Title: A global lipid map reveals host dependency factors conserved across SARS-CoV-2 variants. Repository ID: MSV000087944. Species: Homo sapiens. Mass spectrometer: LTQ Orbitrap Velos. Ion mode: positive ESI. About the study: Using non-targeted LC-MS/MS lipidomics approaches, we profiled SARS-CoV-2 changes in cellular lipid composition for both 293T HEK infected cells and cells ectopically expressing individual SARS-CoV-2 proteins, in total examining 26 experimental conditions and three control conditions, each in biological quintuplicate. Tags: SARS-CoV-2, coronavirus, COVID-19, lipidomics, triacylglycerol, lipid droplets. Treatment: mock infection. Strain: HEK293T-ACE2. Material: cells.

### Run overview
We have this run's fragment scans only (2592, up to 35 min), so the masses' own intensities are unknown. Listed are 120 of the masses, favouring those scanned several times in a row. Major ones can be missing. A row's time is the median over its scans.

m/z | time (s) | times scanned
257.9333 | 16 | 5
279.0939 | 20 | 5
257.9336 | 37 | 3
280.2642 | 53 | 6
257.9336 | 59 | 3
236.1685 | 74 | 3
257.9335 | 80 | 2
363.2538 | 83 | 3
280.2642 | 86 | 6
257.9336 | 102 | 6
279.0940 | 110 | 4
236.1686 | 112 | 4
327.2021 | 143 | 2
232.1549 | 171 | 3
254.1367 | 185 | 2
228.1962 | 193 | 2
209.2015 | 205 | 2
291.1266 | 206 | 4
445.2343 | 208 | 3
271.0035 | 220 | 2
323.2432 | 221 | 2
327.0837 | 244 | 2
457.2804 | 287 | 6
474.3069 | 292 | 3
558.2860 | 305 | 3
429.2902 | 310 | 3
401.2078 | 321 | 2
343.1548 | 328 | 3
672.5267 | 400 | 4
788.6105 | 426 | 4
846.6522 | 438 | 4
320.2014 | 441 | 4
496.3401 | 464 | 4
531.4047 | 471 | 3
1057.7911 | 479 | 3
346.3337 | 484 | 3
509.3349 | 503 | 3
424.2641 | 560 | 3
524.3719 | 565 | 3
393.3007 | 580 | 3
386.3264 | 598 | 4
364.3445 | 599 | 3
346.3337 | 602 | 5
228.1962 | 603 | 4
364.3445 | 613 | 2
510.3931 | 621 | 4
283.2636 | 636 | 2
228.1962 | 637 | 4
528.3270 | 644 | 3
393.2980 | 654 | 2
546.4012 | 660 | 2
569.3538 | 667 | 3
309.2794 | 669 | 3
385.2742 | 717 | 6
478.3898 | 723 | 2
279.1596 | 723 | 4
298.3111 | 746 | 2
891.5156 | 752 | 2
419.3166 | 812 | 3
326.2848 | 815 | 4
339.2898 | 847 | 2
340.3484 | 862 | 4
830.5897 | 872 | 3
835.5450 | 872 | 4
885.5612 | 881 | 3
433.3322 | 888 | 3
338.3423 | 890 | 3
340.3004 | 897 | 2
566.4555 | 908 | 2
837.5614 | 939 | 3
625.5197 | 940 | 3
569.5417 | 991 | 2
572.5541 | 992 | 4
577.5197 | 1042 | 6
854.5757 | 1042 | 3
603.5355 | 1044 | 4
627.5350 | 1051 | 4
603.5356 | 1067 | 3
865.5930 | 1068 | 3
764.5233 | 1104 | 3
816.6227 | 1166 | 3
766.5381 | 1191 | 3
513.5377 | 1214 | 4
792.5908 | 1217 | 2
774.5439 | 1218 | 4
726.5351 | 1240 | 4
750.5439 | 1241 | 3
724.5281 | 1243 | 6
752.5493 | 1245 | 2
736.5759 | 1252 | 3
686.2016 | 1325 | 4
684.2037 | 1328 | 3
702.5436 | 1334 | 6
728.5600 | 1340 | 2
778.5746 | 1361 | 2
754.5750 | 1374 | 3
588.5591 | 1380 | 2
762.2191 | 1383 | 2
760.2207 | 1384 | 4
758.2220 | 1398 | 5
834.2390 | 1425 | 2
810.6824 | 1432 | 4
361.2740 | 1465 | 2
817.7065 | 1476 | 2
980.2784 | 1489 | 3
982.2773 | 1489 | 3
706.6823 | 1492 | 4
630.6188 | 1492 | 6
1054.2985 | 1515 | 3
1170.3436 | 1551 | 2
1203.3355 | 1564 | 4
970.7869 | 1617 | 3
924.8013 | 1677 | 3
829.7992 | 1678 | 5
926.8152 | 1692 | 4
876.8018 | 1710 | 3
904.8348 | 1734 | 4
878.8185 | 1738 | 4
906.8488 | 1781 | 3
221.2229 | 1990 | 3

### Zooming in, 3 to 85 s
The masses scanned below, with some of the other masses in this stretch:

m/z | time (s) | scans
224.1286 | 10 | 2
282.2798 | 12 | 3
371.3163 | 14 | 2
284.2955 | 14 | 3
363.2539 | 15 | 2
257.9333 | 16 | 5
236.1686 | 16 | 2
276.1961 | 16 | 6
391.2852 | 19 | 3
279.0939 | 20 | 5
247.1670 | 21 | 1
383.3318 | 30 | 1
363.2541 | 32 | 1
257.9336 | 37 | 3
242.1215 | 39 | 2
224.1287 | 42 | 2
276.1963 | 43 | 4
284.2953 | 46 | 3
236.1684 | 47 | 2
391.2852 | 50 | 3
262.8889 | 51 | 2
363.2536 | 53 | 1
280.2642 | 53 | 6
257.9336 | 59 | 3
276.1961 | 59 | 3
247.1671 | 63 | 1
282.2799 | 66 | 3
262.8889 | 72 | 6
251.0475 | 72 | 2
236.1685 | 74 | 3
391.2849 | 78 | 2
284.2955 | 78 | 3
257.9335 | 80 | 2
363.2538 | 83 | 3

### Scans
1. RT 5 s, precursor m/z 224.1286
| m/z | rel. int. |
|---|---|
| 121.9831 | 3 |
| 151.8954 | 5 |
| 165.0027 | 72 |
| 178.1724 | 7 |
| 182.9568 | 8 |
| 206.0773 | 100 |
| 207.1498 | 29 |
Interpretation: Best ion formula, uncertain: C12H18NO3+. Some main peaks are unassigned, so the spectrum may be mixed.

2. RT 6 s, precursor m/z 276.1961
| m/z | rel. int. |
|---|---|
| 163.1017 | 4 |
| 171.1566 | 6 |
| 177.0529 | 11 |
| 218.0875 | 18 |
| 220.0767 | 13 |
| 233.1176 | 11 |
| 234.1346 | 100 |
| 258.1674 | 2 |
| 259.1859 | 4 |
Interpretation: Composition C17H26NO2+; not identified further. A better scan would help confirm this. Some main peaks are unassigned, so the spectrum may be mixed.

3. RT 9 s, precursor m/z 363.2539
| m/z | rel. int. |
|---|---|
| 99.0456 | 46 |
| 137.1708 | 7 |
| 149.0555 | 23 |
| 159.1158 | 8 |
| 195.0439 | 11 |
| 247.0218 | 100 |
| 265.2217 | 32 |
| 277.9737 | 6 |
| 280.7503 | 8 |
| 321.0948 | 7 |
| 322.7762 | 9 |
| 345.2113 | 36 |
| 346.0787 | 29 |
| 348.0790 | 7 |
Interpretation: Best ion formula, uncertain: C22H35O4+. A better scan would help confirm this. Some main peaks are unassigned, so the spectrum may be mixed.

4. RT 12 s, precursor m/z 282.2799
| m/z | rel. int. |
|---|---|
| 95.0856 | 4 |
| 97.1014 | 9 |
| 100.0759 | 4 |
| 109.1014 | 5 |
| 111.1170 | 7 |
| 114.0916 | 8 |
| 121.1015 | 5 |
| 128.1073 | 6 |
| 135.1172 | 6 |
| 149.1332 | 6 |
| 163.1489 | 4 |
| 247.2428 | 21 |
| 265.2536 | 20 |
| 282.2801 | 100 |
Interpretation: A weak lead: FA 18:1 amide, C18H35NO, [M+H]+.
Assigned peaks:
95.0856 C7H11+
97.1014 C7H13+
100.0759 C5H10NO+
109.1014 C8H13+
111.1170 C8H15+
114.0916 C6H12NO+
121.1015 C9H13+
128.1073 C7H14NO+
135.1172 C10H15+
149.1332 C11H17+
247.2428 C18H31+ (H2O + NH3 lost)
265.2536 C18H33O+ (NH3 lost)
282.2801 precursor

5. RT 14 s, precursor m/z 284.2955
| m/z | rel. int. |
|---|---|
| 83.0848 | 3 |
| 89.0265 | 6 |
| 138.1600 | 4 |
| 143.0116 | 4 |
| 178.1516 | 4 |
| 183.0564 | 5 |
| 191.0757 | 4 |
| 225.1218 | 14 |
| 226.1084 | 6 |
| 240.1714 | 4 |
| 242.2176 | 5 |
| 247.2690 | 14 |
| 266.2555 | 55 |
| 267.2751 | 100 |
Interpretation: Best ion formula, uncertain: C18H38NO+. Some main peaks are unassigned, so the spectrum may be mixed.

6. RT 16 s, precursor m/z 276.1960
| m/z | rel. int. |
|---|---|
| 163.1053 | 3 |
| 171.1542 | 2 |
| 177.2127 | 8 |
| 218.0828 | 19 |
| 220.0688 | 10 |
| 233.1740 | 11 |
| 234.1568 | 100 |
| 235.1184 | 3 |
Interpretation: Best ion formula, uncertain: C17H26NO2+. Some main peaks are unassigned, so the spectrum may be mixed.

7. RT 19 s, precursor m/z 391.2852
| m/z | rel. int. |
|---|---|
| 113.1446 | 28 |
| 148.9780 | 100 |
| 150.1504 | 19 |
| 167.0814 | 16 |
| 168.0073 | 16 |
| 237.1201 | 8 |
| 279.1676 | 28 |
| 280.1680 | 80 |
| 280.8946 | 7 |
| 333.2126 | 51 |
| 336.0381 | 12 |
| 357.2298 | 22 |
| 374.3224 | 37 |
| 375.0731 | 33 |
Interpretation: Best ion formula, uncertain: C24H39O4+. A better scan would help confirm this. Some main peaks are unassigned, so the spectrum may be mixed.

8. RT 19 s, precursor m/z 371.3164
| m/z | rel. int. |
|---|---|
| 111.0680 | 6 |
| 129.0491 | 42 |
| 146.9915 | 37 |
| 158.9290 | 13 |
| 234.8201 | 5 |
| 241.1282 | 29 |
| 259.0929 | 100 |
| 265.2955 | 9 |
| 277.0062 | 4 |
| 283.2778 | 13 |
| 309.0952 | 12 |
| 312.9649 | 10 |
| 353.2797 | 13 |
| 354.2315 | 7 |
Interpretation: Best ion formula, uncertain: C22H43O4+. A better scan would help confirm this. Some main peaks are unassigned, so the spectrum may be mixed.

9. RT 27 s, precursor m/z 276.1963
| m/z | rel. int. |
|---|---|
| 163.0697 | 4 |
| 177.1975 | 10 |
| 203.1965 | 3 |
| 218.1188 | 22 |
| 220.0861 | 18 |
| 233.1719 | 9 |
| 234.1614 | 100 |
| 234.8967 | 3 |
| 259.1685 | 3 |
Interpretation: Best ion formula, uncertain: C17H26NO2+. A better scan would help confirm this.
Assigned peaks:
218.1188 C13H16NO2+ (C4H10 lost)
234.1614 C15H22O2+•

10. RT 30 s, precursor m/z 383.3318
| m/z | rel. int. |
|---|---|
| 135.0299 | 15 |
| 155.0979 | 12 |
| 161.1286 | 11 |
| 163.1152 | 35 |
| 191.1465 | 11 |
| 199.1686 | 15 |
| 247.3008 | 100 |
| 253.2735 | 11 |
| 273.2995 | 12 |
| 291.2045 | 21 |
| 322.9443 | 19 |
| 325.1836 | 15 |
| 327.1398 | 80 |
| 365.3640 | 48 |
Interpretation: Small ions: 161.1286 C7H17N2O2+, 135.0299 C5H3N4O+. Formula: undetermined. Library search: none.

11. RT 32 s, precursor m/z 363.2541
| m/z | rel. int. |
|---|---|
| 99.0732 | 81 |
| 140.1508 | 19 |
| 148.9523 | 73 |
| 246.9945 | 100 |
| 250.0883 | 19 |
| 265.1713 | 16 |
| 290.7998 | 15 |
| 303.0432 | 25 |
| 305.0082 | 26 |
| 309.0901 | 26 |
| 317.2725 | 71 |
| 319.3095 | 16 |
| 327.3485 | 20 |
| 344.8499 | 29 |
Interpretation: Best ion formula, uncertain: C22H35O4+. A better scan would help confirm this. Some main peaks are unassigned, so the spectrum may be mixed.

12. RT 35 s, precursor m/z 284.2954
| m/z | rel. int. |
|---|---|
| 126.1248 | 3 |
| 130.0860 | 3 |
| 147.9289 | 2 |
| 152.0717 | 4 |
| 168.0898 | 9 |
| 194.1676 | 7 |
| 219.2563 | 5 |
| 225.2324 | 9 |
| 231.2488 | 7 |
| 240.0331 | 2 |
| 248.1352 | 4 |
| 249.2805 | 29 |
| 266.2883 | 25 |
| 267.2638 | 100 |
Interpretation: Best ion formula, uncertain: C18H38NO+. Some main peaks are unassigned, so the spectrum may be mixed.

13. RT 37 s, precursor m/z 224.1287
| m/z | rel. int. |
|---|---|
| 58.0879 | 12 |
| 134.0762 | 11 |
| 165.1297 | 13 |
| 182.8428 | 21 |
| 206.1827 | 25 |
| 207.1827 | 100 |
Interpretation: Best ion formula, uncertain: C12H18NO3+. A better scan would help confirm this. Some main peaks are unassigned, so the spectrum may be mixed.

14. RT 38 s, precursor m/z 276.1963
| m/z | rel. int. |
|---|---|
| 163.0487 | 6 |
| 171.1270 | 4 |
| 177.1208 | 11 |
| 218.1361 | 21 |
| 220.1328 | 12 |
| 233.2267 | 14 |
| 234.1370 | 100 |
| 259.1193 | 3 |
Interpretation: Best ion formula, uncertain: C17H26NO2+. Some main peaks are unassigned, so the spectrum may be mixed.

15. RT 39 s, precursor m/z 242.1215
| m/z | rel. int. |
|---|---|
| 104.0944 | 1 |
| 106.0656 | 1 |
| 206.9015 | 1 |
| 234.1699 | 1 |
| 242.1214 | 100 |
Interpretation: Best ion formula, uncertain: C12H20NO2S+.

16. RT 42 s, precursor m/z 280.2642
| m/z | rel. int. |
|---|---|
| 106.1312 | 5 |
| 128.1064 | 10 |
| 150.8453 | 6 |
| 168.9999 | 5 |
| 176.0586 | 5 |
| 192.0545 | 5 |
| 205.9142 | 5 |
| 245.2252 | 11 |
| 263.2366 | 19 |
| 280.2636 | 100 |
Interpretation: A weak lead: FA 18:2 amide, C18H33NO, [M+H]+.

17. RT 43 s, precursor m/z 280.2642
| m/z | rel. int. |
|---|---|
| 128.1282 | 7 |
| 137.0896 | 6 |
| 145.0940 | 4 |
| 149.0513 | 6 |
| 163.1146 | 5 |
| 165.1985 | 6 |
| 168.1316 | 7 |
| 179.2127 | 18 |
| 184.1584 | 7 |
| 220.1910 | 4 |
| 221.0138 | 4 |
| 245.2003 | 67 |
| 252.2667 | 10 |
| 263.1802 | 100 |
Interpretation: Composition C18H34NO+; not identified further. A better scan would help confirm this. Some main peaks are unassigned, so the spectrum may be mixed.

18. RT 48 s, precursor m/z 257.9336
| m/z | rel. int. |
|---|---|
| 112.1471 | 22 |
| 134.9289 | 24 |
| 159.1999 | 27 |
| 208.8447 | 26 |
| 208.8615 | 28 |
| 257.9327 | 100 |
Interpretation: Likely inorganic or metal-containing ion.

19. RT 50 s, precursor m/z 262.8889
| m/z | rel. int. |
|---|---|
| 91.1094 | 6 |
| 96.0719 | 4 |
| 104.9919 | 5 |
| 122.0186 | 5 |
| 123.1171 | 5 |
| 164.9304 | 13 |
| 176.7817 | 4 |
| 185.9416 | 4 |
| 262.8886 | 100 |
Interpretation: Likely inorganic or metal-containing ion. A better scan would help confirm this.

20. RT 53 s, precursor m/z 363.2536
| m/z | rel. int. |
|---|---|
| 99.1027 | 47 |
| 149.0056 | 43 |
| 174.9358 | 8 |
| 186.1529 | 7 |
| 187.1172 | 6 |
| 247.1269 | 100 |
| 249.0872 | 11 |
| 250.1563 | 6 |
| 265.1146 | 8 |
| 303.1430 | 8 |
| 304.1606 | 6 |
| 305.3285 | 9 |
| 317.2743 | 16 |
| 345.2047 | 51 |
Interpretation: Best ion formula, uncertain: C22H35O4+. Some main peaks are unassigned, so the spectrum may be mixed.

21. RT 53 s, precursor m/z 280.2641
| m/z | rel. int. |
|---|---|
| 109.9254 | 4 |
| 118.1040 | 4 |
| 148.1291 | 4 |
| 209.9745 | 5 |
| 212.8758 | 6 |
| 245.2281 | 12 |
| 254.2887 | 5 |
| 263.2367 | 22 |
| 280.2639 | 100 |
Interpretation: Composition C18H34NO+; not identified further.

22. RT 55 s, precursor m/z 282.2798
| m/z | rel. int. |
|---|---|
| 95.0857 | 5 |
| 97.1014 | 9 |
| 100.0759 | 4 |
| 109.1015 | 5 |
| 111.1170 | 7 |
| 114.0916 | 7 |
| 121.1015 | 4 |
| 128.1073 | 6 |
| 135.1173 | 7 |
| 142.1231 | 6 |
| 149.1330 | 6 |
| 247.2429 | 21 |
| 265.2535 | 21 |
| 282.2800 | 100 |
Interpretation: A weak lead: FA 18:1 amide, C18H35NO, [M+H]+.
Assigned peaks:
95.0857 C7H11+
97.1014 C7H13+
100.0759 C5H10NO+
109.1015 C8H13+
111.1170 C8H15+
114.0916 C6H12NO+
121.1015 C9H13+
128.1073 C7H14NO+
135.1173 C10H15+
142.1231 C8H16NO+
149.1330 C11H17+
247.2429 C18H31+ (H2O + NH3 lost)
265.2535 C18H33O+ (NH3 lost)
282.2800 precursor

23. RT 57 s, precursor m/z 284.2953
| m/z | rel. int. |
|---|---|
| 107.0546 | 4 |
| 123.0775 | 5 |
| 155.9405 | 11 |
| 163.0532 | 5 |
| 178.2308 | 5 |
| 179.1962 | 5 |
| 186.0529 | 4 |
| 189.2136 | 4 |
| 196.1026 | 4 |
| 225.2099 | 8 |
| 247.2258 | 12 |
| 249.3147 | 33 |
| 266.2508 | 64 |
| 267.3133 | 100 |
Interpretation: Best ion formula, uncertain: C18H38NO+. Some main peaks are unassigned, so the spectrum may be mixed.

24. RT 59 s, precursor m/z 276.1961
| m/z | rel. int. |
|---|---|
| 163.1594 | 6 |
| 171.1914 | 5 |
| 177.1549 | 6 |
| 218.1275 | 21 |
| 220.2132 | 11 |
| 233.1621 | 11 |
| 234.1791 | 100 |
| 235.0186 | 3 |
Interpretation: Best ion formula, uncertain: C17H26NO2+. A better scan would help confirm this. Some main peaks are unassigned, so the spectrum may be mixed.

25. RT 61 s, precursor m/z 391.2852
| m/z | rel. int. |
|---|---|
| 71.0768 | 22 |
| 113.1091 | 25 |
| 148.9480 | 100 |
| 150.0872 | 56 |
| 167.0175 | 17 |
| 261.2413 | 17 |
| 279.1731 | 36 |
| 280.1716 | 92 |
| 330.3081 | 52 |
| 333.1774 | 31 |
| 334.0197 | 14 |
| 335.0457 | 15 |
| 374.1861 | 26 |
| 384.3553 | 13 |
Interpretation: Best ion formula, uncertain: C24H39O4+. A better scan would help confirm this. Some main peaks are unassigned, so the spectrum may be mixed.

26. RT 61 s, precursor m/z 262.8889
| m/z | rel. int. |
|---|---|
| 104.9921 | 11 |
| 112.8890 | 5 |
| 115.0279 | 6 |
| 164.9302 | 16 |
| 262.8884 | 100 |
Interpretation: Likely inorganic or metal-containing ion. A better scan would help confirm this.

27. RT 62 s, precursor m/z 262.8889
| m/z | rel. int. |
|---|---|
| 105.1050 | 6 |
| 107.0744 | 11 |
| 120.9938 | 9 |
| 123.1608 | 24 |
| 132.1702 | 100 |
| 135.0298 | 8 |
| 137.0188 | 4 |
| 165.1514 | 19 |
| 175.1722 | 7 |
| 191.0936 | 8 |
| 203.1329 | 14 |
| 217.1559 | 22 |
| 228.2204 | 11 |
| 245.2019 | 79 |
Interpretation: Likely inorganic or metal-containing ion. A better scan would help confirm this.

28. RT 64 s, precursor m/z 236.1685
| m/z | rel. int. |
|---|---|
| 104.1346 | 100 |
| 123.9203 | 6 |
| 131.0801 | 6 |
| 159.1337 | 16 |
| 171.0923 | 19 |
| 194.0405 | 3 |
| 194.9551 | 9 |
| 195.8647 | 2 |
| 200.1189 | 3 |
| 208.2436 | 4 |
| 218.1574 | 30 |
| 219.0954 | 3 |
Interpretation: Mass differences fit H2O to 218.1574. Formula: undetermined. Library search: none.

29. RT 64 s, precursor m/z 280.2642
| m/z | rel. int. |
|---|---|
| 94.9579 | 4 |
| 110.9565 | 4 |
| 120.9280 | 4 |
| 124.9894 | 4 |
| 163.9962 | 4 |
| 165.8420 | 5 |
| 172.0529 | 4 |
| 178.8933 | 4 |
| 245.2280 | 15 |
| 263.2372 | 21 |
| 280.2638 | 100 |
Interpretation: Composition C18H34NO+; not identified further.

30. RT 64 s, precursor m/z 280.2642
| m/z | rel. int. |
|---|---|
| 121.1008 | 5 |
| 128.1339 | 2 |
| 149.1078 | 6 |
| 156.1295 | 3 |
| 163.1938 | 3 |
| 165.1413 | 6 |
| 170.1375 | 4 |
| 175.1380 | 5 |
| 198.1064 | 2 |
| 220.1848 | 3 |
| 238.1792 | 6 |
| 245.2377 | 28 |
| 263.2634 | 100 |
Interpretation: Composition C18H34NO+; not identified further. A better scan would help confirm this.

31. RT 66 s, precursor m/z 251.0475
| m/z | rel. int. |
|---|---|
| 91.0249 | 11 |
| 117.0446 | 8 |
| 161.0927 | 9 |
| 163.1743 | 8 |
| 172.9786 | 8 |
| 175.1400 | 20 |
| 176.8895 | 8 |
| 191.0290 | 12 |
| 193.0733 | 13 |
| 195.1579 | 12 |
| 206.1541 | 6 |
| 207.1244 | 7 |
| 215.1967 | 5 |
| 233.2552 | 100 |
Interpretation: Small ions: 117.0446 C7H5N2+. Formula: undetermined. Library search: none.

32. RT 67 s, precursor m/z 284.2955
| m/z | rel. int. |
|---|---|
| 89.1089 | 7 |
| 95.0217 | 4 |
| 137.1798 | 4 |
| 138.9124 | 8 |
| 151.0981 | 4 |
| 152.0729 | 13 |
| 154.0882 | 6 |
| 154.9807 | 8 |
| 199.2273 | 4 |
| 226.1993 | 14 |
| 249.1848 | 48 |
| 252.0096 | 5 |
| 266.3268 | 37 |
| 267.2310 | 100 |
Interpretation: Best ion formula, uncertain: C18H38NO+. Some main peaks are unassigned, so the spectrum may be mixed.

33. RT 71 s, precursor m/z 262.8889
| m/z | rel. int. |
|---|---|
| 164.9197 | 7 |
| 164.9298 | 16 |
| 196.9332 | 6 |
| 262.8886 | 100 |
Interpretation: Likely inorganic or metal-containing ion. A better scan would help confirm this.

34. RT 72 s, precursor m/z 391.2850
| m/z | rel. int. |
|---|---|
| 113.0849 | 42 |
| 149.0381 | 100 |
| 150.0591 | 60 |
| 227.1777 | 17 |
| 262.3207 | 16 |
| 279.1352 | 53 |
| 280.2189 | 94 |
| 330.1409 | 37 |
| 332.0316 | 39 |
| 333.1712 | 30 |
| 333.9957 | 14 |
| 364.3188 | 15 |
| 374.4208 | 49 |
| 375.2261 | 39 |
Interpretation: Best ion formula, uncertain: C24H39O4+. Some main peaks are unassigned, so the spectrum may be mixed.

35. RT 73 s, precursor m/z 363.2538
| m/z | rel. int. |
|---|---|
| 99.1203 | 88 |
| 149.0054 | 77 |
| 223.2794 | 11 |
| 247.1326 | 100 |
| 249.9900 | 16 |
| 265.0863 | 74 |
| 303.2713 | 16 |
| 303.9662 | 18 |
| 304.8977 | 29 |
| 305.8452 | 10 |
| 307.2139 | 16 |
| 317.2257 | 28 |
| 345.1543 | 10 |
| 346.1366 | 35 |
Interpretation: Best ion formula, uncertain: C22H35O4+. Some main peaks are unassigned, so the spectrum may be mixed.

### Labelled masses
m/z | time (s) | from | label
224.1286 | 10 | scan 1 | tentatively C12H18NO3+ (the spectrum may be mixed)
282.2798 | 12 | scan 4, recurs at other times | tentatively FA 18:1 amide, C18H35NO [M+H]+, usually a lab contaminant (perhaps background, or a peak's tail)
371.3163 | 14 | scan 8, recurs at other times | tentatively C22H43O4+ (the spectrum may be mixed) (perhaps background, or a peak's tail)
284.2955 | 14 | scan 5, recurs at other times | tentatively C18H38NO+ (the spectrum may be mixed) (perhaps background, or a peak's tail)
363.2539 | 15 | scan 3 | tentatively C22H35O4+ (the spectrum may be mixed)
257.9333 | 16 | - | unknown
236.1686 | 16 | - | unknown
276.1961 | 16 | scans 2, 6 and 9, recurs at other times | probably C17H26NO2+ (the spectrum may be mixed) (perhaps background, or a peak's tail)
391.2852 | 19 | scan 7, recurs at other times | tentatively C24H39O4+ (the spectrum may be mixed) (perhaps background, or a peak's tail)
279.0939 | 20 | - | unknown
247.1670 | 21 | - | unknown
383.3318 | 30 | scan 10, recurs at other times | unknown (perhaps background, or a peak's tail)
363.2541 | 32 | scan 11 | tentatively C22H35O4+ (the spectrum may be mixed)
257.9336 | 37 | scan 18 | probably an inorganic or metal-containing ion
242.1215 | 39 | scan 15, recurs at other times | tentatively C12H20NO2S+ (perhaps background, or a peak's tail)
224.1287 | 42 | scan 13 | tentatively C12H18NO3+ (the spectrum may be mixed)
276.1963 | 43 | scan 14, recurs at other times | tentatively C17H26NO2+ (the spectrum may be mixed) (perhaps background, or a peak's tail)
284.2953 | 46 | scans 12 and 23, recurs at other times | tentatively C18H38NO+ (the spectrum may be mixed) (perhaps background, or a peak's tail)
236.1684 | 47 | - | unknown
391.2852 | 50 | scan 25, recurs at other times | tentatively C24H39O4+ (the spectrum may be mixed) (perhaps background, or a peak's tail)
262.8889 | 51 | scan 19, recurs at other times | probably an inorganic or metal-containing ion (perhaps background, or a peak's tail)
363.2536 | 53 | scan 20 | tentatively C22H35O4+ (the spectrum may be mixed)
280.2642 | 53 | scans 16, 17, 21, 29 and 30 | tentatively FA 18:2 amide, C18H33NO [M+H]+
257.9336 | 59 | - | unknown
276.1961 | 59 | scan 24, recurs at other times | tentatively C17H26NO2+ (the spectrum may be mixed) (perhaps background, or a peak's tail)
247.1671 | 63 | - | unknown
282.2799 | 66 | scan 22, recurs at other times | tentatively FA 18:1 amide, C18H35NO [M+H]+, usually a lab contaminant (perhaps background, or a peak's tail)
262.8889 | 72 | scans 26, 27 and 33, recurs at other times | probably an inorganic or metal-containing ion (perhaps background, or a peak's tail)
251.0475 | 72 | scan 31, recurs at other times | unknown (perhaps background, or a peak's tail)
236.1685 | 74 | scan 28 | unknown
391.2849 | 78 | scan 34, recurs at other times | tentatively C24H39O4+ (the spectrum may be mixed) (perhaps background, or a peak's tail)
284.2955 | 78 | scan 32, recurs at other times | tentatively C18H38NO+ (the spectrum may be mixed) (perhaps background, or a peak's tail)
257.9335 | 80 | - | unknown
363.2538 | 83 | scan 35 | tentatively C22H35O4+ (the spectrum may be mixed)